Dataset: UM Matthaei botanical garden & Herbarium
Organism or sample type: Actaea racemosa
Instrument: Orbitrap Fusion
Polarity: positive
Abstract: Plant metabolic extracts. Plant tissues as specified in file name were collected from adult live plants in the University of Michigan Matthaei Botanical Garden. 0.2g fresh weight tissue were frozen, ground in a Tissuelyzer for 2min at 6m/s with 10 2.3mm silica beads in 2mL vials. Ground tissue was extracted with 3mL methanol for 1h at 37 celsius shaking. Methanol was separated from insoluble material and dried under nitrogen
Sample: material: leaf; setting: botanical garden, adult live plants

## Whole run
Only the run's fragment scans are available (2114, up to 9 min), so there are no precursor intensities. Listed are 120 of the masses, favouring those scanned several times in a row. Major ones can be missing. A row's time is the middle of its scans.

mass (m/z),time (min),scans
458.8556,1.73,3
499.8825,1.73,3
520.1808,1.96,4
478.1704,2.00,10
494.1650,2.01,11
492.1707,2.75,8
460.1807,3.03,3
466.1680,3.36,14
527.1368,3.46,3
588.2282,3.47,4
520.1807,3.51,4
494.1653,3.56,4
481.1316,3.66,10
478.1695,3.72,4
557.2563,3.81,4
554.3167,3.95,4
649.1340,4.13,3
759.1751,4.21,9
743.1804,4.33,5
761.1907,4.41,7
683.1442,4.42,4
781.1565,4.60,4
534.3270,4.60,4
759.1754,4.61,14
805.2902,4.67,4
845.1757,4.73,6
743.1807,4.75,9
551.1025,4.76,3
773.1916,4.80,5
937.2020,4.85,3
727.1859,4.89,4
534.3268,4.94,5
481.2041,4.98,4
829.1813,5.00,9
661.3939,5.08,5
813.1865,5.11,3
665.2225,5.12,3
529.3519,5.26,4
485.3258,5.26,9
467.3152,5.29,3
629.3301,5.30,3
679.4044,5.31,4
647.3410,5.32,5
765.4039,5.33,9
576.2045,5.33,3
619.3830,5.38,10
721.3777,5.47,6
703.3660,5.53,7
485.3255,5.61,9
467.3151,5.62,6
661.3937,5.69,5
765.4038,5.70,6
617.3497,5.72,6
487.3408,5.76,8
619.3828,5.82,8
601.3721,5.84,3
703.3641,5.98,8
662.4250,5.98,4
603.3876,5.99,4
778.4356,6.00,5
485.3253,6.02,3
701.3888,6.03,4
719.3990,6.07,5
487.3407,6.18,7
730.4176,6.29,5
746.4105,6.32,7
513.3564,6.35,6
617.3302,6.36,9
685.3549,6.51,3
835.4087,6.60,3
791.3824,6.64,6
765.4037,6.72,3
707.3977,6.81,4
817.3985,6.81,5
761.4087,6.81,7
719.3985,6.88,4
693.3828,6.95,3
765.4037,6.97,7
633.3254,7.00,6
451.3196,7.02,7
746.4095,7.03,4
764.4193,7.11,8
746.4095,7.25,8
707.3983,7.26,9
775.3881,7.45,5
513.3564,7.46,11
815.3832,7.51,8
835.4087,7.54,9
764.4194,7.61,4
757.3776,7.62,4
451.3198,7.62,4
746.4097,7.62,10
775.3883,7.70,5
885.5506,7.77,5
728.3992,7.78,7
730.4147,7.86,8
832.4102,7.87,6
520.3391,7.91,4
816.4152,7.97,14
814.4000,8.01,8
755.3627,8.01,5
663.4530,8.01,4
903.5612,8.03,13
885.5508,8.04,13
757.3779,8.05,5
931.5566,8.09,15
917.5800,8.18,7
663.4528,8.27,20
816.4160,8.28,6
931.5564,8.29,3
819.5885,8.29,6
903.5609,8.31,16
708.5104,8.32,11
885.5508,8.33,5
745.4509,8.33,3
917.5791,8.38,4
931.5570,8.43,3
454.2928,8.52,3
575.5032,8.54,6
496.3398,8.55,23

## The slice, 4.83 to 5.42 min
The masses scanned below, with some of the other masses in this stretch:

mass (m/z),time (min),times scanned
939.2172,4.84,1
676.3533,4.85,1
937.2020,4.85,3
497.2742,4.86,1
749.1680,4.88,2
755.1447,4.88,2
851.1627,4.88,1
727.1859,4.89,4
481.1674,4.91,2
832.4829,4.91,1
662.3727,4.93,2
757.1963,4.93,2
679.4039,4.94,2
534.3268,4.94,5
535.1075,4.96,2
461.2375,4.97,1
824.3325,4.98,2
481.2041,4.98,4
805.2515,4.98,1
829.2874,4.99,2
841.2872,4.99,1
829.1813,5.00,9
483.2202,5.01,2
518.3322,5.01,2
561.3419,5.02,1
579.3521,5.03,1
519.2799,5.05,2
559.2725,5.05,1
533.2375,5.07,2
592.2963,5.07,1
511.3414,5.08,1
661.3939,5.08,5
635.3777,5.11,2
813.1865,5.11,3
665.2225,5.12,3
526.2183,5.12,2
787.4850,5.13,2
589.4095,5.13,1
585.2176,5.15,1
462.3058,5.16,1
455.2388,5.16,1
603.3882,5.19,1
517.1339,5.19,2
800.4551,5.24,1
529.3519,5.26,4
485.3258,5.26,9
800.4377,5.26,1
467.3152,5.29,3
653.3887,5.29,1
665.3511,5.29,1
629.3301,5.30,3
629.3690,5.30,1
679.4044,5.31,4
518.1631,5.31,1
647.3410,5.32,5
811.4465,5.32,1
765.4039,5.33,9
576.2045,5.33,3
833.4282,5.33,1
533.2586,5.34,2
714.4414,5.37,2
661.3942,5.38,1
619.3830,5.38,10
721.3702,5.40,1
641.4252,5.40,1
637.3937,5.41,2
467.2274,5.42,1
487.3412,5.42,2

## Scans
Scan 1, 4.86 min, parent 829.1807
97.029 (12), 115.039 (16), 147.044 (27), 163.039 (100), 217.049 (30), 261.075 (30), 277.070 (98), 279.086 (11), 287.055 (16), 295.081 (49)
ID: The ion is C38H37O21+.
Peaks: 295.081 C14H15O7+; 287.055 C15H11O6+; 279.086 C14H15O6+; 277.070 C14H13O6+; 261.075 C14H13O5+; 217.049 C12H9O4+; 163.039 C9H7O3+; 147.044 C9H7O2+; 115.039 C5H7O3+; 97.029 C5H5O2+

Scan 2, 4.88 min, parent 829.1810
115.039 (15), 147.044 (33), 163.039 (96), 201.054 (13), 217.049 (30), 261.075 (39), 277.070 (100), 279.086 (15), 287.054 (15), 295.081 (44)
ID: The ion is C38H37O21+. Class: Flavonoids.
Peaks: 295.081 C14H15O7+; 287.054 C15H11O6+; 279.086 C14H15O6+; 277.070 C14H13O6+; 261.075 C14H13O5+; 217.049 C12H9O4+; 201.054 C12H9O3+; 163.039 C9H7O3+; 147.044 C9H7O2+; 115.039 C5H7O3+

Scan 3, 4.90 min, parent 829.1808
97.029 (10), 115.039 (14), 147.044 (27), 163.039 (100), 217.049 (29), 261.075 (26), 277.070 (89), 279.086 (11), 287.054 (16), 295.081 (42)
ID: The ion is C38H37O21+.
Peaks: 295.081 C14H15O7+; 287.054 C15H11O6+; 279.086 C14H15O6+; 277.070 C14H13O6+; 261.075 C14H13O5+; 217.049 C12H9O4+; 163.039 C9H7O3+; 147.044 C9H7O2+; 115.039 C5H7O3+; 97.029 C5H5O2+

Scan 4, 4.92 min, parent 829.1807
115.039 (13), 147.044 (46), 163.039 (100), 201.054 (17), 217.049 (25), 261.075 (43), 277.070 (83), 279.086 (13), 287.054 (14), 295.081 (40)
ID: The ion is C38H37O21+.
Peaks: 295.081 C14H15O7+; 287.054 C15H11O6+; 279.086 C14H15O6+; 277.070 C14H13O6+; 261.075 C14H13O5+; 217.049 C12H9O4+; 201.054 C12H9O3+; 163.039 C9H7O3+; 147.044 C9H7O2+; 115.039 C5H7O3+

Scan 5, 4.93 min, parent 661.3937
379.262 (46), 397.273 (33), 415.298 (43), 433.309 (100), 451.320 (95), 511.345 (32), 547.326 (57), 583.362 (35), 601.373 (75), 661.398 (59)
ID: The ion is C37H57O10+.
Peaks: 661.398 C37H57O10+ (precursor); 601.373 C35H53O8+ (C2H4O2 lost); 583.362 C35H51O7+ (C2H6O3 lost); 547.326 C31H47O8+ (C6H10O2 lost); 511.345 C32H47O5+ (C5H10O5 lost); 451.320 C30H43O3+; 433.309 C30H41O2+; 397.273 C26H37O3+; 379.262 C26H35O2+

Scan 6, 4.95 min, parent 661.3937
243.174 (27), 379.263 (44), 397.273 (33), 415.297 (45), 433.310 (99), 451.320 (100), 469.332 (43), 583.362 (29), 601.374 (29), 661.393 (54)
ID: The ion is C37H57O10+.
Peaks: 661.393 C37H57O10+ (precursor); 601.374 C35H53O8+ (C2H4O2 lost); 583.362 C35H51O7+ (C2H6O3 lost); 469.332 C30H45O4+ (C7H12O6 lost); 451.320 C30H43O3+; 433.310 C30H41O2+; 397.273 C26H37O3+; 379.263 C26H35O2+; 243.174 C17H23O+

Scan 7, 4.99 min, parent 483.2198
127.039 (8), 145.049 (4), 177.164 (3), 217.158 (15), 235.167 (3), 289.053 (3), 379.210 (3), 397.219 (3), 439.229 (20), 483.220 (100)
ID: C22H36NaO10+; most likely C22H36O10 as [M+Na]+. No structure assigned.
Peaks: 483.220 C22H36NaO10+ (precursor); 439.229 C21H36NaO8+ (CO2 lost); 397.219 C19H34NaO7+ (C3H2O3 lost); 379.210 C19H32NaO6+ (C3H4O4 lost); 289.053 C9H14NaO9+ (C13H22O lost); 235.167 C13H24NaO2+; 217.158 C15H21O+; 177.164 C13H21+; 145.049 C6H9O4+; 127.039 C6H7O3+

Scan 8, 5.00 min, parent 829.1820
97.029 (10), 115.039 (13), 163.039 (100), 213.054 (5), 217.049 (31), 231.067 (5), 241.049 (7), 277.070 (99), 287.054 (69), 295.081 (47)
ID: C38H37O21+; most likely C38H36O21 as [M+H]+. No structure assigned.
Peaks: 295.081 C14H15O7+; 287.054 C15H11O6+; 277.070 C14H13O6+; 241.049 C14H9O4+; 217.049 C12H9O4+; 213.054 C13H9O3+; 163.039 C9H7O3+; 115.039 C5H7O3+; 97.029 C5H5O2+

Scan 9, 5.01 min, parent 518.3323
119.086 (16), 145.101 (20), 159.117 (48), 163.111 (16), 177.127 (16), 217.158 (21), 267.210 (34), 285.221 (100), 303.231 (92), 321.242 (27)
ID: C26H48NO9+; most likely C26H44O9 as [M+NH4]+. No structure assigned. Class: Prenol lipids.
Peaks: 321.242 C20H33O3+ (C6H15NO6 lost); 267.210 C20H27+; 217.158 C15H21O+; 177.127 C12H17O+; 163.111 C11H15O+; 159.117 C12H15+; 145.101 C11H13+; 119.086 C9H11+

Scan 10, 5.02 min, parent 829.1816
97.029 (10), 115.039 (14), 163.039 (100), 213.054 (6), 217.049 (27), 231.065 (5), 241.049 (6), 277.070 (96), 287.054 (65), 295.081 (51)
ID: The ion is C38H37O21+. Class: Flavonoids.
Peaks: 295.081 C14H15O7+; 287.054 C15H11O6+; 277.070 C14H13O6+; 241.049 C14H9O4+; 231.065 C13H11O4+; 217.049 C12H9O4+; 213.054 C13H9O3+; 163.039 C9H7O3+; 115.039 C5H7O3+; 97.029 C5H5O2+

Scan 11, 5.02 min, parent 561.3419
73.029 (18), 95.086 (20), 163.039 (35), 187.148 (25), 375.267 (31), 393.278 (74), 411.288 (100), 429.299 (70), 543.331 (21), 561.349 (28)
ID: The ion is C32H49O8+. Class: Steroids and steroid derivatives.
Peaks: 561.349 C32H49O8+ (precursor); 543.331 C32H47O7+ (H2O lost); 429.299 C27H41O4+ (C5H8O4 lost); 411.288 C27H39O3+ (C5H10O5 lost); 393.278 C27H37O2+ (C5H12O6 lost); 187.148 C14H19+; 163.039 C9H7O3+; 95.086 C7H11+; 73.029 C3H5O2+

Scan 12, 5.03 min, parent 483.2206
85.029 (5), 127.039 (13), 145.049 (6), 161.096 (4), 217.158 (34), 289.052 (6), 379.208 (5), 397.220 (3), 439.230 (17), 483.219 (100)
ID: C22H36NaO10+; most likely C22H36O10 as [M+Na]+. No structure assigned.
Peaks: 483.219 C22H36NaO10+ (precursor); 439.230 C21H36NaO8+ (CO2 lost); 397.220 C19H34NaO7+ (C3H2O3 lost); 379.208 C19H32NaO6+ (C3H4O4 lost); 289.052 C9H14NaO9+ (C13H22O lost); 217.158 C15H21O+; 161.096 C11H13O+; 145.049 C6H9O4+; 127.039 C6H7O3+; 85.029 C4H5O2+

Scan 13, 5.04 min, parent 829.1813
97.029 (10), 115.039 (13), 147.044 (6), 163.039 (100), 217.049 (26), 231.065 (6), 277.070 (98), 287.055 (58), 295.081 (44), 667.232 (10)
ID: C38H37O21+; most likely C38H36O21 as [M+H]+. No structure assigned. Class: Flavonoids.
Peaks: 295.081 C14H15O7+; 287.055 C15H11O6+; 277.070 C14H13O6+; 231.065 C13H11O4+; 217.049 C12H9O4+; 163.039 C9H7O3+; 147.044 C9H7O2+; 115.039 C5H7O3+; 97.029 C5H5O2+

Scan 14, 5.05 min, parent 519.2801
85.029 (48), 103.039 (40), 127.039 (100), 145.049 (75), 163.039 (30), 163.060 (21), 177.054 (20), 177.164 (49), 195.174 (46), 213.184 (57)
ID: C25H43O11+; most likely C25H42O11 as [M+H]+. No structure assigned.
Peaks: 213.184 C13H25O2+; 195.174 C13H23O+; 177.164 C13H21+; 177.054 C10H9O3+; 163.060 C6H11O5+; 163.039 C9H7O3+; 145.049 C6H9O4+; 127.039 C6H7O3+; 103.039 C4H7O3+; 85.029 C4H5O2+

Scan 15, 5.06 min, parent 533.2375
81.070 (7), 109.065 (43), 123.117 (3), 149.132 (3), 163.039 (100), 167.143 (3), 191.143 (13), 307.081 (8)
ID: The ion is C28H37O10+.
Peaks: 307.081 C15H15O7+; 191.143 C13H19O+; 163.039 C9H7O3+; 109.065 C7H9O+; 81.070 C6H9+

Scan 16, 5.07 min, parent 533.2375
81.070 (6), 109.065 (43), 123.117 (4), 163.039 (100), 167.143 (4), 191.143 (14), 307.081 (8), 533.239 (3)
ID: The ion is C28H37O10+.
Peaks: 533.239 C28H37O10+ (precursor); 307.081 C15H15O7+; 191.143 C13H19O+; 163.039 C9H7O3+; 109.065 C7H9O+; 81.070 C6H9+

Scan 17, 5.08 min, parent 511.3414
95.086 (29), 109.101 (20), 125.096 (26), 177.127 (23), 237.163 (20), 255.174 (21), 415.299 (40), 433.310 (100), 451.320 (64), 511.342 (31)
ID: The ion is C32H47O5+.
Peaks: 511.342 C32H47O5+ (precursor); 451.320 C30H43O3+ (C2H4O2 lost); 433.310 C30H41O2+ (C2H6O3 lost); 415.299 C30H39O+; 255.174 C18H23O+; 237.163 C18H21+; 177.127 C12H17O+; 125.096 C8H13O+; 109.101 C8H13+; 95.086 C7H11+

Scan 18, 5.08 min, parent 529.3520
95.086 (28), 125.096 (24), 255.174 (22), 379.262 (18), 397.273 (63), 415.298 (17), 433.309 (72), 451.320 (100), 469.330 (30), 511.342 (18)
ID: The ion is C32H49O6+.
Peaks: 511.342 C32H47O5+ (H2O lost); 469.330 C30H45O4+ (C2H4O2 lost); 451.320 C30H43O3+ (C2H6O3 lost); 433.309 C30H41O2+; 415.298 C30H39O+; 397.273 C26H37O3+ (C6H12O3 lost); 379.262 C26H35O2+ (C6H14O4 lost); 255.174 C18H23O+; 125.096 C8H13O+; 95.086 C7H11+

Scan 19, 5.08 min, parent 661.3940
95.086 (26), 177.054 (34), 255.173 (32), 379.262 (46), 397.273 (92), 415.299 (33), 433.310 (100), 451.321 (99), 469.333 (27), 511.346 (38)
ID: The ion is C37H57O10+.
Peaks: 511.346 C25H51O10+ (C12H6 lost); 469.333 C30H45O4+ (C7H12O6 lost); 451.321 C30H43O3+; 433.310 C30H41O2+; 397.273 C26H37O3+; 379.262 C26H35O2+; 177.054 C10H9O3+; 95.086 C7H11+

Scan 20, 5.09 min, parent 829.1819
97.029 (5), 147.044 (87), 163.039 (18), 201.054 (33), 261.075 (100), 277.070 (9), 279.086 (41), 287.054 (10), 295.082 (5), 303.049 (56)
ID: The ion is C38H37O21+. This scan alone may not settle the call.
Peaks: 303.049 C15H11O7+; 295.082 C14H15O7+; 287.054 C15H11O6+; 279.086 C14H15O6+; 277.070 C14H13O6+; 261.075 C14H13O5+; 201.054 C12H9O3+; 163.039 C9H7O3+; 147.044 C9H7O2+; 97.029 C5H5O2+

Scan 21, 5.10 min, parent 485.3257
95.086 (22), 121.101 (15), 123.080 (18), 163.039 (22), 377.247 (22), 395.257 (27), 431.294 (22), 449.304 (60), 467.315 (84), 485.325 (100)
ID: The ion is C30H45O5+.
Peaks: 485.325 C30H45O5+ (precursor); 467.315 C30H43O4+ (H2O lost); 449.304 C30H41O3+ (2 H2O lost); 431.294 C30H39O2+ (3 H2O lost); 395.257 C26H35O3+ (C4H10O2 lost); 163.039 C9H7O3+; 123.080 C8H11O+; 95.086 C7H11+

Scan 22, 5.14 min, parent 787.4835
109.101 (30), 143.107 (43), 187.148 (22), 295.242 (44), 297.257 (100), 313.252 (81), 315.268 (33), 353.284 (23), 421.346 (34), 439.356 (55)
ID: C41H71O14+; most likely C41H70O14 as [M+H]+. No structure assigned.
Peaks: 439.356 C30H47O2+; 421.346 C30H45O+; 353.284 C25H37O+; 315.268 C22H35O+; 313.252 C22H33O+; 297.257 C22H33+; 295.242 C22H31+; 187.148 C14H19+; 143.107 C8H15O2+; 109.101 C8H13+

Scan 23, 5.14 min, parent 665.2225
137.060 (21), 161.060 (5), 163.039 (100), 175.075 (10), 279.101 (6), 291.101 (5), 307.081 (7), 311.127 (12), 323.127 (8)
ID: Tentative composition C35H37O13+.
Peaks: 323.127 C20H19O4+; 311.127 C19H19O4+; 307.081 C15H15O7+; 291.101 C19H15O3+; 279.101 C18H15O3+; 175.075 C11H11O2+; 163.039 C9H7O3+; 161.060 C10H9O2+; 137.060 C8H9O2+

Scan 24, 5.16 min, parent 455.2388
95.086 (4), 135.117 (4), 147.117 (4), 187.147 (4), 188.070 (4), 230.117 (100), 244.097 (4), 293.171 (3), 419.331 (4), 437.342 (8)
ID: Tentative formulas, best first: C22H35N2O8+ 0.19.

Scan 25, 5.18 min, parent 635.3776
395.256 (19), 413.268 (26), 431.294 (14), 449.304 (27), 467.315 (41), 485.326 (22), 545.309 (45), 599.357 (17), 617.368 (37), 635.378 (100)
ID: C35H55O10+; most likely C35H54O10 as [M+H]+. No structure assigned.
Peaks: 635.378 C35H55O10+ (precursor); 617.368 C35H53O9+ (H2O lost); 599.357 C35H51O8+ (2 H2O lost); 545.309 C31H45O8+ (C4H10O2 lost); 485.326 C30H45O5+ (C5H10O5 lost); 467.315 C30H43O4+ (C5H12O6 lost); 413.268 C26H37O4+

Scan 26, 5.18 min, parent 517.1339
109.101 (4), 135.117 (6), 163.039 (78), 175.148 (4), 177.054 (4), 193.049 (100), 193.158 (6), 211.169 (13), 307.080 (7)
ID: C25H25O12+; most likely C25H24O12 as [M+H]+. No structure assigned.
Candidates for C25H24O12 [M+H]+, with the chance of each: COc1cc2ccc(=O)oc2cc1OC1OC(COC(=O)C=Cc2ccc(O)c(O)c2)C(O)C(O)C1O (in silico), p=0.13; other, p=0.87
Peaks: 307.080 C15H15O7+; 193.049 C10H9O4+; 175.148 C13H19+; 163.039 C9H7O3+; 135.117 C10H15+; 109.101 C8H13+

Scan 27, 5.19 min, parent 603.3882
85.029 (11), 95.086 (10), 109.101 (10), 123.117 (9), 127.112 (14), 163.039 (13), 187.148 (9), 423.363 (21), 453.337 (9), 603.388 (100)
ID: Tentative composition C35H55O8+.
Peaks: 603.388 C35H55O8+ (precursor); 453.337 C30H45O3+ (C5H10O5 lost); 423.363 C30H47O+ (C5H8O7 lost); 187.148 C14H19+; 163.039 C9H7O3+; 127.112 C8H15O+; 123.117 C9H15+; 109.101 C8H13+; 95.086 C7H11+; 85.029 C4H5O2+

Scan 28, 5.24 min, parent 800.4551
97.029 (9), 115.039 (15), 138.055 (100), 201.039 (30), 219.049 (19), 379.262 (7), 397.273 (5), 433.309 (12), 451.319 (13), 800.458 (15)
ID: Tentative composition C42H67NNaO12+. Another ion of the same compound would help confirm this.
Peaks: 800.458 C42H67NNaO12+ (precursor); 219.049 C8H11O7+; 201.039 C8H9O6+; 138.055 C7H8NO2+; 115.039 C5H7O3+; 97.029 C5H5O2+

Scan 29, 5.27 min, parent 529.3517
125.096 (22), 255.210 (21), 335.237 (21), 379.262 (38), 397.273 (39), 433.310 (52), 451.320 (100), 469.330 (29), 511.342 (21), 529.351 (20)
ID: The ion is C32H49O6+.
Peaks: 529.351 C32H49O6+ (precursor); 511.342 C32H47O5+ (H2O lost); 469.330 C30H45O4+ (C2H4O2 lost); 451.320 C30H43O3+ (C2H6O3 lost); 433.310 C30H41O2+; 397.273 C26H37O3+ (C6H12O3 lost); 379.262 C26H35O2+ (C6H14O4 lost); 335.237 C24H31O+ (C8H18O5 lost); 255.210 C19H27+; 125.096 C8H13O+

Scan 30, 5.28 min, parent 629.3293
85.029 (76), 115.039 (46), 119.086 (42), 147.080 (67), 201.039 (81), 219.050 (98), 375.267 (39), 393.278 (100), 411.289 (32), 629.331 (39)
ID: Tentative formulas, best first: C28H54O13P+ 0.64; C35H49O10+ 0.27. The first would be C28H53O13P as [M+H]+. Under C28H54O13P+: peaks explained: 393.278 C20H42O5P+, 375.267 C20H40O4P+, 219.050 C8H11O7+, 201.039 C8H9O6+, 147.080 C10H11O+, 119.086 C9H11+, 115.039 C5H7O3+, 85.029 C4H5O2+.

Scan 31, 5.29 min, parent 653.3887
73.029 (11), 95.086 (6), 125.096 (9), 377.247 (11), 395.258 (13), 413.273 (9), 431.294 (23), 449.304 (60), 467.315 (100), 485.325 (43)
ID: C35H57O11+; most likely C35H56O11 as [M+H]+. No structure assigned. Some main peaks are unassigned, so the spectrum may be mixed.

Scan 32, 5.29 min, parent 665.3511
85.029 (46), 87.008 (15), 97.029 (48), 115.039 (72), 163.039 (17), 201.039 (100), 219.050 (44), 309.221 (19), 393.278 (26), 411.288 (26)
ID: Small ions: 115.039 C5H7O3+, 97.029 C5H5O2+, 87.008 C3H3O3+, 85.029 C4H5O2+. Tentative formulas, best first: C33H54NaO12+ 0.17.

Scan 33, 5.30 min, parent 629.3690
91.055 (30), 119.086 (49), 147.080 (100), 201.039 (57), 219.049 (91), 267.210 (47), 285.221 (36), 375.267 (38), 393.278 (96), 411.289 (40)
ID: Tentative composition C36H53O9+.
Peaks: 411.289 C27H39O3+; 393.278 C27H37O2+; 375.267 C27H35O+; 285.221 C20H29O+; 267.210 C20H27+; 219.049 C8H11O7+; 201.039 C8H9O6+; 147.080 C10H11O+; 119.086 C9H11+; 91.055 C7H7+

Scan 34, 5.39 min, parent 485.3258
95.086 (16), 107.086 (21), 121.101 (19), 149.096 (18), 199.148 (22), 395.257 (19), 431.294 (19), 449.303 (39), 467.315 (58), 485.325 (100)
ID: The ion is C30H45O5+. May be an in-source fragment.
Peaks: 485.325 C30H45O5+ (precursor); 467.315 C30H43O4+ (H2O lost); 449.303 C30H41O3+ (2 H2O lost); 431.294 C30H39O2+ (3 H2O lost); 395.257 C26H35O3+ (C4H10O2 lost); 199.148 C15H19+; 149.096 C10H13O+; 107.086 C8H11+; 95.086 C7H11+

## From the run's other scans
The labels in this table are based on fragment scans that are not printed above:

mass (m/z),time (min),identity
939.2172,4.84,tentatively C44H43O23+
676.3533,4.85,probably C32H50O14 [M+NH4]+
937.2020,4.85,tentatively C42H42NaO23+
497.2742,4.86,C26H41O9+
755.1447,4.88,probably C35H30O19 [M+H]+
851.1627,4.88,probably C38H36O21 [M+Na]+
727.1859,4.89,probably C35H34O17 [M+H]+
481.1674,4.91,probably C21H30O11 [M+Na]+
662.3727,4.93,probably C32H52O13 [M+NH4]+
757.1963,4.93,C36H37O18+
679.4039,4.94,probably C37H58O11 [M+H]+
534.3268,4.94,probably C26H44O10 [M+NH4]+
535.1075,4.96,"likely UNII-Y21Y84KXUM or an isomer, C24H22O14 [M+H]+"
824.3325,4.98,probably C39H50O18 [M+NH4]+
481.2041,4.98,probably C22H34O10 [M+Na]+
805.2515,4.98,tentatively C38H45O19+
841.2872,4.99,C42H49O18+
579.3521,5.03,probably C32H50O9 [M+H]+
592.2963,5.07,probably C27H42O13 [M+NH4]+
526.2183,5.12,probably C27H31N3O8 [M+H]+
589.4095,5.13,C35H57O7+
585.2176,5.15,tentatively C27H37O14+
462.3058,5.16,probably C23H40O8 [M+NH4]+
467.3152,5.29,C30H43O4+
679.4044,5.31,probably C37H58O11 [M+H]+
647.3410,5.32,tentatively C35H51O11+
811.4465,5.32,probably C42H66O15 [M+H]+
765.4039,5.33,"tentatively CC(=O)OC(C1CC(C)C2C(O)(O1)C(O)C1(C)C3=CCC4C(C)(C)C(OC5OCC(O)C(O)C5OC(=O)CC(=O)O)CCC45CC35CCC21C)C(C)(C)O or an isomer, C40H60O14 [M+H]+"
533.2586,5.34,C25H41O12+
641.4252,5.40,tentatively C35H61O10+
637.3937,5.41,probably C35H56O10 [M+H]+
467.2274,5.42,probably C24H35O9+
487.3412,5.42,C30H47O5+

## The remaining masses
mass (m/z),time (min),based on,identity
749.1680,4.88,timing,probably [M+Na]+ of the molecule that gives 727.1859 (C35H34O17)
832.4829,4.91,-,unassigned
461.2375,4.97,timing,probably [M+H]+ of the molecule that gives 483.2202 (C22H36O10)
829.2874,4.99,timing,probably [M+Na]+ of the molecule that gives 824.3325 (C39H50O18)
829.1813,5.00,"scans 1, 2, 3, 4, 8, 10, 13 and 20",probably C38H36O21 [M+H]+
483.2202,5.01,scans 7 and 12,probably C22H36O10 [M+Na]+
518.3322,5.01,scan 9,probably C26H44O9 [M+NH4]+
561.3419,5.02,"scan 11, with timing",probably [M+H-H2O]+ of the molecule that gives 579.3521 (C32H50O9)
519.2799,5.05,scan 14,probably C25H42O11 [M+H]+
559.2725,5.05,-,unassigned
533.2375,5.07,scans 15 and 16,C28H37O10+
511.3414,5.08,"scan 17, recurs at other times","C32H47O5+ (perhaps background, or a peak's tail)"
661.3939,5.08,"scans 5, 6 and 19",C37H57O10+
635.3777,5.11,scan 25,probably C35H54O10 [M+H]+
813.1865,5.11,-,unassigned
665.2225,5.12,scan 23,tentatively C35H37O13+
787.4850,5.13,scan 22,probably C41H70O14 [M+H]+
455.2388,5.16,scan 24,unassigned
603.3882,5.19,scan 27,tentatively C35H55O8+
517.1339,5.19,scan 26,probably C25H24O12 [M+H]+
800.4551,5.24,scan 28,tentatively C42H67NNaO12+
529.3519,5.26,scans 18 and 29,C32H49O6+
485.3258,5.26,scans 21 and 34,C30H45O5+
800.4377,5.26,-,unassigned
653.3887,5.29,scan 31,probably C35H56O11 [M+H]+ (the spectrum may be mixed)
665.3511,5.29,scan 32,unassigned
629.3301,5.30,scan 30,unassigned
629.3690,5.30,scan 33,tentatively C36H53O9+
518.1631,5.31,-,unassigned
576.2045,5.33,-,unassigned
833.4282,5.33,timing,probably [M+Na]+ of the molecule that gives 811.4465 (C42H66O15)
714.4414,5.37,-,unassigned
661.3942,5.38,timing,probably [M+H-H2O]+ of the molecule that gives 679.4044 (C37H58O11)
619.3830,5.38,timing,probably [M+H-H2O]+ of the molecule that gives 637.3937 (C35H56O10)
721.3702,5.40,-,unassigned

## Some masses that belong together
- At 4.89 min, 2 masses probably come from one molecule, C35H34O17: 727.1859 [M+H]+ and 749.1680 [M+Na]+.
- At 4.98 min, 2 masses probably come from one molecule, C39H50O18: 824.3325 [M+NH4]+ and 829.2874 [M+Na]+.
- At 5.01 min, 2 masses probably come from one molecule, C22H36O10: 483.2202 [M+Na]+ and 461.2375 [M+H]+.
- At 5.03 min, 2 masses probably come from one molecule, C32H50O9: 579.3521 [M+H]+ and 561.3419 [M+H-H2O]+.
- At 5.31 min, 2 masses probably come from one molecule, C37H58O11: 679.4044 [M+H]+ and 661.3942 [M+H-H2O]+.
- At 5.32 min, 2 masses probably come from one molecule, C42H66O15: 811.4465 [M+H]+ and 833.4282 [M+Na]+.
- At 5.41 min, 2 masses probably come from one molecule, C35H56O10: 637.3937 [M+H]+ and 619.3830 [M+H-H2O]+.